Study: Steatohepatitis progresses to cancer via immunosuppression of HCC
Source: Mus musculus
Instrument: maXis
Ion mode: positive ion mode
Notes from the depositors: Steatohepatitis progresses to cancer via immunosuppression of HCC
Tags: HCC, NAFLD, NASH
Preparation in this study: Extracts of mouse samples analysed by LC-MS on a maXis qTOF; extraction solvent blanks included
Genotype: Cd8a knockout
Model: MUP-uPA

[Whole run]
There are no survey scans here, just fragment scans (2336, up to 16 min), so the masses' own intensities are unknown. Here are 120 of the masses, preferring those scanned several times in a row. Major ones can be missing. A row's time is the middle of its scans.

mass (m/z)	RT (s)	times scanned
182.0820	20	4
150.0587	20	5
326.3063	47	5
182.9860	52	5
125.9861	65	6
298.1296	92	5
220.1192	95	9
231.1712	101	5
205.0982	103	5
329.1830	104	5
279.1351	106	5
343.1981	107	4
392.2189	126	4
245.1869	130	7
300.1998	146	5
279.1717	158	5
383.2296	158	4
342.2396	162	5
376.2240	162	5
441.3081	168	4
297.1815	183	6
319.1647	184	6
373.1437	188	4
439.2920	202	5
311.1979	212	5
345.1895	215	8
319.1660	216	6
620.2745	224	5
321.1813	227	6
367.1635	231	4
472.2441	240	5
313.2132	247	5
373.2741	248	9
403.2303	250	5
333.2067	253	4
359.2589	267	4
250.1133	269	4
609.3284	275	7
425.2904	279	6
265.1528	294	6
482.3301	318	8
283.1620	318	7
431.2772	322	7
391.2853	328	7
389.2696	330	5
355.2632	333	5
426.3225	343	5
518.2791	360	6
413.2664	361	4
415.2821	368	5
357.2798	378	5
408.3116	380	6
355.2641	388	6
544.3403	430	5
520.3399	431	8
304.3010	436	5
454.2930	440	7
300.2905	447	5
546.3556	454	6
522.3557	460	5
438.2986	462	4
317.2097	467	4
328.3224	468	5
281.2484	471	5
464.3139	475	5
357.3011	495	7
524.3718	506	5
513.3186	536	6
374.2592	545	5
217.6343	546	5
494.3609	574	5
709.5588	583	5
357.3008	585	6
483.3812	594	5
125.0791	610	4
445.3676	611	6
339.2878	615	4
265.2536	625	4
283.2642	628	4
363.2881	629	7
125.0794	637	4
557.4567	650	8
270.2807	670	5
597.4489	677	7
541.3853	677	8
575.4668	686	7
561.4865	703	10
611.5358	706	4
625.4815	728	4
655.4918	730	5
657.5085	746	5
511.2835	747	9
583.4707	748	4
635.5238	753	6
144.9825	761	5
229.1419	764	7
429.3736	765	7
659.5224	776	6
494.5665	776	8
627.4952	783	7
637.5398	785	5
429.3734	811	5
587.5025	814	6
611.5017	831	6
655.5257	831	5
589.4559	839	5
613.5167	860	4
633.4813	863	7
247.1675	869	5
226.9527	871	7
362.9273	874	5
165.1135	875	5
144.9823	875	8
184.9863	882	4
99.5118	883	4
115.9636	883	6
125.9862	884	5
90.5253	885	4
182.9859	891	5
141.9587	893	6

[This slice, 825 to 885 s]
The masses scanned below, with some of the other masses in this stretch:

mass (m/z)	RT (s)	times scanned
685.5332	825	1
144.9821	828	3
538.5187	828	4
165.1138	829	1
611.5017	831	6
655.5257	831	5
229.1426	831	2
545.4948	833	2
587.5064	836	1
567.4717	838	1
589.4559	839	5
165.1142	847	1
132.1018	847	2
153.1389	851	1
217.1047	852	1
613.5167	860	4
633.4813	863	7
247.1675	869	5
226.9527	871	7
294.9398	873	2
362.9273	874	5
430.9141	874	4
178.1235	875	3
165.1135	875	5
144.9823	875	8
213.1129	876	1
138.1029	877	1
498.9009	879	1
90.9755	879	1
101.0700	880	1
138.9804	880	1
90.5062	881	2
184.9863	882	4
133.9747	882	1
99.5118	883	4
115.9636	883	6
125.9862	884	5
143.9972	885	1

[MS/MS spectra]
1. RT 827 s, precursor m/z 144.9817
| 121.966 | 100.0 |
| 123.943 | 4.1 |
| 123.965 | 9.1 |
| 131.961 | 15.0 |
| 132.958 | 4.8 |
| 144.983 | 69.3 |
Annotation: Reads as inorganic or metal-containing ion. (p = 0.80)

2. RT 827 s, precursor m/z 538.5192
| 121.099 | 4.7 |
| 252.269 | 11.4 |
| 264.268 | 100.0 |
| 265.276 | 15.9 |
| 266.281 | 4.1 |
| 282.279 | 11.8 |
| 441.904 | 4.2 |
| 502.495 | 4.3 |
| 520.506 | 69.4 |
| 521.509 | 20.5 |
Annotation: Lipid: Cer 18:1;O2/16:0 (C34H67NO3, [M+H]+).
Assigned peaks: 252.269 C17H34N+ | 264.268 C18H34N+ | 282.279 C18H36NO+ | 502.495 C34H64NO+ (2 H2O lost) | 520.506 C34H66NO2+ (H2O lost)

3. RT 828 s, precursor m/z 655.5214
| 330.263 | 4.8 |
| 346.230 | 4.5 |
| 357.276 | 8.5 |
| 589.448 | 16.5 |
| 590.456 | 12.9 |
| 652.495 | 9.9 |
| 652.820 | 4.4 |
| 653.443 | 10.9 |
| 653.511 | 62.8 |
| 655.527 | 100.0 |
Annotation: Reads as inorganic or metal-containing ion. A better scan would help confirm this. (p = 0.71)

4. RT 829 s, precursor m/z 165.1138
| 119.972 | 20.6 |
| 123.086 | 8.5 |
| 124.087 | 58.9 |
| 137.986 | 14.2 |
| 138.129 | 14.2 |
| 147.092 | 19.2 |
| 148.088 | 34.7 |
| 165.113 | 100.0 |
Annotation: Ion formula C8H13N4+; adduct and structure open. This ion alone may not settle the call. (p = 0.90).
Assigned peaks: 124.087 C6H10N3+ (C2H3N lost) | 148.088 C8H10N3+ (NH3 lost) | 165.113 C8H13N4+ precursor

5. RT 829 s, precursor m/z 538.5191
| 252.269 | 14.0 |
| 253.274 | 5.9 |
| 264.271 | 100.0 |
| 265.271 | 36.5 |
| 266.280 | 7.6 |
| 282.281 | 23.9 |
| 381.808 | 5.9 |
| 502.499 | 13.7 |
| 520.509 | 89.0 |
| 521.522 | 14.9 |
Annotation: [M+H]+ of Cer 18:1;O2/16:0, C34H67NO3 (rule-based lipid annotation). Double-bond positions are not determined.
Assigned peaks: 252.269 C17H34N+ | 264.271 C18H34N+ | 282.281 C18H36NO+ | 502.499 C34H64NO+ (2 H2O lost) | 520.509 C34H66NO2+ (H2O lost)

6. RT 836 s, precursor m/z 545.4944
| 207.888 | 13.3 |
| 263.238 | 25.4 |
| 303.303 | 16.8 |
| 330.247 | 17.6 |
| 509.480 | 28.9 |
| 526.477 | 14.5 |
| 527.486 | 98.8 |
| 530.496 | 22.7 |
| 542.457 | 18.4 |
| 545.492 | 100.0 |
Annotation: Tentative composition C36H65O3+. (p = 0.53).
Assigned peaks: 263.238 C18H31O+ | 303.303 C22H39+ | 527.486 C36H63O2+ (H2O lost) | 545.492 C36H65O3+ precursor

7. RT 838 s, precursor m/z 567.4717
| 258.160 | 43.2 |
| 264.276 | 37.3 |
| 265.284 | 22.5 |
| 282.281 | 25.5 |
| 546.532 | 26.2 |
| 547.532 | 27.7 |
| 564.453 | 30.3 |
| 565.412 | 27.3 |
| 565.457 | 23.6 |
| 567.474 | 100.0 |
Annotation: Tentative composition C36H64NaO3+. This ion alone may not settle the call.

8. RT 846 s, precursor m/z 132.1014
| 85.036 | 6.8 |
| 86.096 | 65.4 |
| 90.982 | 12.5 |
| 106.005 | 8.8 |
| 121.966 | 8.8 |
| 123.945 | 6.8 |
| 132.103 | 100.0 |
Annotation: Likely formula C6H13NO2 ([M+H]+, ion C6H14NO2+). (p = 0.97).
Assigned peaks: 86.096 C5H12N+ (CH2O2 lost) | 132.103 C6H14NO2+ precursor
Candidates for C6H13NO2 [M+H]+, with the chance of each: 20% Isoleucine, CCC(C)C(N)C(=O)O | 5% Leucine, CC(C)CC(N)C(=O)O | 75% not listed

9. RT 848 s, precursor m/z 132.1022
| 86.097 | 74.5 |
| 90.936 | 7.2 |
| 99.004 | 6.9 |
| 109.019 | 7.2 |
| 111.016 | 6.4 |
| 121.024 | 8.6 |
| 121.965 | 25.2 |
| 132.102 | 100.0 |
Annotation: Likely formula C6H13NO2 ([M+H]+, ion C6H14NO2+). (p = 0.81). Likely class: Carboxylic acids and derivatives. A better scan would help confirm this.
Assigned peaks: 86.097 C5H12N+ (CH2O2 lost) | 132.102 C6H14NO2+ precursor
Candidates for C6H13NO2 [M+H]+, with the chance of each: 23% Leucine, CC(C)CC(N)C(=O)O | 5% Isoleucine, CCC(C)C(N)C(=O)O | 72% not listed

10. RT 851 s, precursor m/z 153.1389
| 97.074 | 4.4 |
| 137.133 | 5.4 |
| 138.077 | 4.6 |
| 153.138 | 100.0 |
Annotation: Tentative composition C9H17N2+. A better scan would help confirm this.

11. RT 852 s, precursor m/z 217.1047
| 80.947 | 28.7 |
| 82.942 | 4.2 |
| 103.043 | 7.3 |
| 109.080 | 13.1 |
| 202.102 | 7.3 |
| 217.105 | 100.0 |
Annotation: Reads as inorganic or metal-containing ion. A better scan would help confirm this. (p = 0.78)

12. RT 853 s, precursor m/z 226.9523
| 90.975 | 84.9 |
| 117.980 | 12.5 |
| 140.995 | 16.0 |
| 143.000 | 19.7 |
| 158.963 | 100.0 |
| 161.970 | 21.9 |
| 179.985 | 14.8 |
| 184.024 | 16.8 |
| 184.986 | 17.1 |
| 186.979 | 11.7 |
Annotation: Reads as salt cluster ion. A better scan would help confirm this. (p = 0.95)

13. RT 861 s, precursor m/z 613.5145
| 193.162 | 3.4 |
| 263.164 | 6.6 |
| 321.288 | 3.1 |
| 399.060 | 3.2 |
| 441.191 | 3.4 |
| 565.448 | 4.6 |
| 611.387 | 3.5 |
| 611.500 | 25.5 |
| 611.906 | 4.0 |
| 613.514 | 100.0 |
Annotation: Tentative composition C40H69O4+. A better scan would help confirm this.

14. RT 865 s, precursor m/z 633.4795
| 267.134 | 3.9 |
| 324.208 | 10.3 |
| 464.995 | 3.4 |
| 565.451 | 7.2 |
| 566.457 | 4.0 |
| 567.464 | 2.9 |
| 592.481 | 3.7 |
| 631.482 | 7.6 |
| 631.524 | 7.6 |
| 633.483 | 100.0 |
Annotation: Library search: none. No formula scored well.

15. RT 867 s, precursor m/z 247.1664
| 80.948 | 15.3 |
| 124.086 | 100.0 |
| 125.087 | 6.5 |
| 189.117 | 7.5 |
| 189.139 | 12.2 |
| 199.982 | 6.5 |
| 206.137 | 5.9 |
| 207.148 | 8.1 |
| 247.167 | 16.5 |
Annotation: Tentative composition C12H19N6+. A better scan would help confirm this. (p = 0.89).
Assigned peaks: 124.086 C6H10N3+ (C6H9N3 lost) | 247.167 C12H19N6+ precursor

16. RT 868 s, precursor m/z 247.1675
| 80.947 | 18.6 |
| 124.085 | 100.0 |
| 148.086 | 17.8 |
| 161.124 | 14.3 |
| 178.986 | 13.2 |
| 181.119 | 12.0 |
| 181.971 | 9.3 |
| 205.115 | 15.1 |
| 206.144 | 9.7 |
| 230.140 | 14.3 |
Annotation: Tentative composition C12H19N6+. A better scan would help confirm this. (p = 0.90).
Assigned peaks: 124.085 C6H10N3+ (C6H9N3 lost) | 148.086 C8H10N3+ (C4H9N3 lost) | 181.119 C7H13N6+ (C5H6 lost) | 230.140 C12H16N5+ (NH3 lost)

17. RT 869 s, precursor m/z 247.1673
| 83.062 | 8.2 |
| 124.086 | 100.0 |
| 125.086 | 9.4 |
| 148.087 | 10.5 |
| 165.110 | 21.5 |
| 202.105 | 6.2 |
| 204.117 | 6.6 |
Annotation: Tentative composition C12H19N6+. A better scan would help confirm this. (p = 0.90).
Assigned peaks: 124.086 C6H10N3+ (C6H9N3 lost) | 148.087 C8H10N3+ (C4H9N3 lost)

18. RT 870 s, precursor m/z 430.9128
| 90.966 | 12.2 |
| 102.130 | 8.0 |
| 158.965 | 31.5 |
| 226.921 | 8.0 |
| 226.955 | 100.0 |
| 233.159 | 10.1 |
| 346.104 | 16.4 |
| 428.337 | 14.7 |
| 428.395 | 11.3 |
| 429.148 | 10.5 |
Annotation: Reads as salt cluster ion. A better scan would help confirm this. (p = 0.78)

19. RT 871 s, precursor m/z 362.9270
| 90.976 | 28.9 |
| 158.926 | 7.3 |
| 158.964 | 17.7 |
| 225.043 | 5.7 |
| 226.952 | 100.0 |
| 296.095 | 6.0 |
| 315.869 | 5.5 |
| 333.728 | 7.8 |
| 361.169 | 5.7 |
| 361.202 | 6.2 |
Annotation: Reads as salt cluster ion. (p = 0.80)

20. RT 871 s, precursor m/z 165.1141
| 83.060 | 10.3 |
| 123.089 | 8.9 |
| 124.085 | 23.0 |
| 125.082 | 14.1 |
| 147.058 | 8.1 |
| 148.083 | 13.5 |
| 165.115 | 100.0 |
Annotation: Ion formula C8H13N4+; adduct and structure open. (p = 1.00).
Assigned peaks: 83.060 C4H7N2+ (C4H6N2 lost) | 124.085 C6H10N3+ (C2H3N lost) | 125.082 C5H9N4+ (C3H4 lost) | 165.115 C8H13N4+ precursor

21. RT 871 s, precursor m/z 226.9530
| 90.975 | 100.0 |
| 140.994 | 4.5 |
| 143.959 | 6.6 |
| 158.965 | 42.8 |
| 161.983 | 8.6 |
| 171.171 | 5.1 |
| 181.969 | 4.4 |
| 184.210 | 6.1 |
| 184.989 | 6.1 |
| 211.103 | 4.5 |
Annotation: Reads as salt cluster ion. (p = 0.97)

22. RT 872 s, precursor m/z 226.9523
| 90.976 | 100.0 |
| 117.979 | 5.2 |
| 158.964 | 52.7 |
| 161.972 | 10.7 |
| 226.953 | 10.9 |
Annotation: Reads as salt cluster ion. (p = 0.97)

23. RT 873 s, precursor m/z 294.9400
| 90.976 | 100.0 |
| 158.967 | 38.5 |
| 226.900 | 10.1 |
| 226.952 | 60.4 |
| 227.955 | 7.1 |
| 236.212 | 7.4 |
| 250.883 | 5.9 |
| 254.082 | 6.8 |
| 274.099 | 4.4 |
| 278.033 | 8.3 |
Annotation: Reads as salt cluster ion. (p = 0.97)

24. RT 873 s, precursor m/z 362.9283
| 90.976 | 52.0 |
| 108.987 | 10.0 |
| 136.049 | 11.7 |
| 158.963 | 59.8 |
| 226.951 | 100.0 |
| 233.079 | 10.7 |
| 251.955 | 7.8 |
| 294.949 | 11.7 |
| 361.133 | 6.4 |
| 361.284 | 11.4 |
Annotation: Reads as salt cluster ion. (p = 0.80)

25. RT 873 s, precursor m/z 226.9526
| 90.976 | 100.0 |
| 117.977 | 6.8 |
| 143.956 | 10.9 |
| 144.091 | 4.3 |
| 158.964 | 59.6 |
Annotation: Reads as salt cluster ion. (p = 0.80)

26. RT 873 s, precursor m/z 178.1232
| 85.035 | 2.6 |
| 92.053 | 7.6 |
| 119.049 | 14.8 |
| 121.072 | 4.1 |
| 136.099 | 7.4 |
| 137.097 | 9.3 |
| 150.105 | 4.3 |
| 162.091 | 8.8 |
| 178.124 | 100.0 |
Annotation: Tentative composition C11H16NO+. (p = 0.87).
Assigned peaks: 119.049 C8H7O+ (C3H9N lost) | 137.097 C9H13O+ (C2H3N lost) | 162.091 C10H12NO+ (CH4 lost) | 178.124 C11H16NO+ precursor

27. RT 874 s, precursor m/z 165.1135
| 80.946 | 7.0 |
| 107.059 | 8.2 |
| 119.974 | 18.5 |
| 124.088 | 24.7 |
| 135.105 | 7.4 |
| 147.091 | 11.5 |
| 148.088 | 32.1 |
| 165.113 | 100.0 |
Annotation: Ion formula C8H13N4+; adduct and structure open. A better scan would help confirm this. (p = 0.98).
Assigned peaks: 107.059 C6H7N2+ (C2H6N2 lost) | 124.088 C6H10N3+ (C2H3N lost) | 148.088 C8H10N3+ (NH3 lost) | 165.113 C8H13N4+ precursor

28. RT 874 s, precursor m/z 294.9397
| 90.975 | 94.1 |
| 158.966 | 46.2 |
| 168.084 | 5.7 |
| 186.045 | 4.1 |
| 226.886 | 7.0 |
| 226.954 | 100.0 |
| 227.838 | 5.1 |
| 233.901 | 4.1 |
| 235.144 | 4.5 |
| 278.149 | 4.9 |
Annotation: Reads as salt cluster ion. (p = 0.97)

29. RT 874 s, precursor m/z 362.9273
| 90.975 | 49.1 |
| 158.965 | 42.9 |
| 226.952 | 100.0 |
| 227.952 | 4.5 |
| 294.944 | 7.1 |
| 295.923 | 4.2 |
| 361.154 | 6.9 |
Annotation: Reads as salt cluster ion. (p = 0.80)

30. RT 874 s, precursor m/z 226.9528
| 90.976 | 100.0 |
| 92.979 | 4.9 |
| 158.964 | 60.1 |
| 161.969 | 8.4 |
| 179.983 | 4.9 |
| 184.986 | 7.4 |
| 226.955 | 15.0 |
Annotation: Reads as salt cluster ion. (p = 0.97)

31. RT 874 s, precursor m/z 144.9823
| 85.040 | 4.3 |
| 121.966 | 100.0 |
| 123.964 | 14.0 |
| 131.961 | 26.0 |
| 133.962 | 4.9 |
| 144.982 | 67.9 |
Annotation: Reads as inorganic or metal-containing ion. (p = 0.80)

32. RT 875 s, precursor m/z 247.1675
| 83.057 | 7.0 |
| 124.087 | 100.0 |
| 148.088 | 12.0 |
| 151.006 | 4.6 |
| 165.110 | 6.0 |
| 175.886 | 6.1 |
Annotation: Tentative composition C12H19N6+. (p = 0.74).
Assigned peaks: 124.087 C6H10N3+ (C6H9N3 lost) | 148.088 C8H10N3+ (C4H9N3 lost)

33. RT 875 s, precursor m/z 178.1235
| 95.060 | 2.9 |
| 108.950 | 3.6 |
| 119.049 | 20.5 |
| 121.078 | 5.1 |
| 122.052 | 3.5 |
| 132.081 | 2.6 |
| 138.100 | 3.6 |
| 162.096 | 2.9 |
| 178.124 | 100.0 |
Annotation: Likely formula C11H15NO ([M+H]+, ion C11H16NO+). (p = 0.74).
Assigned peaks: 119.049 C8H7O+ (C3H9N lost) | 132.081 C9H10N+ (C2H6O lost) | 178.124 C11H16NO+ precursor

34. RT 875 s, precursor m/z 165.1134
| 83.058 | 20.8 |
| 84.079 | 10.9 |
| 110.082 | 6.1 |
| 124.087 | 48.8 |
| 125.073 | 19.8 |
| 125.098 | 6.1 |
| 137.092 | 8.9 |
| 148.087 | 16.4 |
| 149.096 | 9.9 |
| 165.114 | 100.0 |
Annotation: Tentative composition C8H13N4+. (p = 0.85).
Assigned peaks: 84.079 C5H10N+ (C3H3N3 lost) | 124.087 C6H10N3+ (C2H3N lost) | 148.087 C8H10N3+ (NH3 lost) | 165.114 C8H13N4+ precursor

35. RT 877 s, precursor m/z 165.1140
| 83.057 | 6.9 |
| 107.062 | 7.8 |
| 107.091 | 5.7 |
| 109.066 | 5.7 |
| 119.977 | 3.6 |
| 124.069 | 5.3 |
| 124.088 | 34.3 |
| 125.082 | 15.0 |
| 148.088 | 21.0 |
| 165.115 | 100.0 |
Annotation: Ion formula C8H13N4+; adduct and structure open. (p = 1.00).
Assigned peaks: 107.062 C6H7N2+ (C2H6N2 lost) | 124.088 C6H10N3+ (C2H3N lost) | 125.082 C5H9N4+ (C3H4 lost) | 148.088 C8H10N3+ (NH3 lost) | 165.115 C8H13N4+ precursor

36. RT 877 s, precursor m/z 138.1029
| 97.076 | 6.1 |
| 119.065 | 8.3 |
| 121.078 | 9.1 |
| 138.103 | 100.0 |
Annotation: Ion formula C7H12N3+; adduct and structure open. A better scan would help confirm this.

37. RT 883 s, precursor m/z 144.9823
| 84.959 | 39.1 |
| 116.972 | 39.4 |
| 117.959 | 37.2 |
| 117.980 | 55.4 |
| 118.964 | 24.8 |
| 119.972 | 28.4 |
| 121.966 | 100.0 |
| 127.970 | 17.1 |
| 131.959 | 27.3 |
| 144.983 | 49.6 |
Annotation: Reads as inorganic or metal-containing ion. (p = 0.80)

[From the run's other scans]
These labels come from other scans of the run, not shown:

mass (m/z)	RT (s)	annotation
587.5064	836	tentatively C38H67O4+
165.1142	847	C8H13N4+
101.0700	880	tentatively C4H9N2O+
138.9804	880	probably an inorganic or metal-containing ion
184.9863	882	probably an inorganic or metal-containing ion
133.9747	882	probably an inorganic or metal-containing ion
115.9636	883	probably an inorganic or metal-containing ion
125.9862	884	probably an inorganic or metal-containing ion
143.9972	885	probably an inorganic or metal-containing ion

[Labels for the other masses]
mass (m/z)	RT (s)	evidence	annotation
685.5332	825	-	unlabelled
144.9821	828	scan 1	probably an inorganic or metal-containing ion
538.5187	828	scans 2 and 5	Cer 18:1;O2/16:0, C34H67NO3 [M+H]+
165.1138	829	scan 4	probably C8H13N4+
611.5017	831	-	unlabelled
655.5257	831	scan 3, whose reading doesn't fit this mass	unlabelled
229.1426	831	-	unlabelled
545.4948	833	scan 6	tentatively C36H65O3+
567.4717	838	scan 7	tentatively C36H64NaO3+
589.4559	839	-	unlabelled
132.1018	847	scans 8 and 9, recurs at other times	probably C6H13NO2 [M+H]+ (perhaps background, or a peak's tail)
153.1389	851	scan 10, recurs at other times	tentatively C9H17N2+ (perhaps background, or a peak's tail)
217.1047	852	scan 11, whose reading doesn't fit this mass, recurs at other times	unlabelled (perhaps background, or a peak's tail)
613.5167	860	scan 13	tentatively C40H69O4+
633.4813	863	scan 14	unlabelled
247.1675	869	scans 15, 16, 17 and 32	tentatively C12H19N6+
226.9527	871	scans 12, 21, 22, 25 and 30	probably a salt cluster ion
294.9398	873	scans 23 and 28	probably a salt cluster ion
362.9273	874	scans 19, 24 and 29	probably a salt cluster ion
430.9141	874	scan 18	probably a salt cluster ion
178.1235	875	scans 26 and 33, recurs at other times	probably C11H15NO [M+H]+ (perhaps background, or a peak's tail)
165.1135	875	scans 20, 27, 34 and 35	C8H13N4+
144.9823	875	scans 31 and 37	probably an inorganic or metal-containing ion
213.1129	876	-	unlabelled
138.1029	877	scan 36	probably C7H12N3+
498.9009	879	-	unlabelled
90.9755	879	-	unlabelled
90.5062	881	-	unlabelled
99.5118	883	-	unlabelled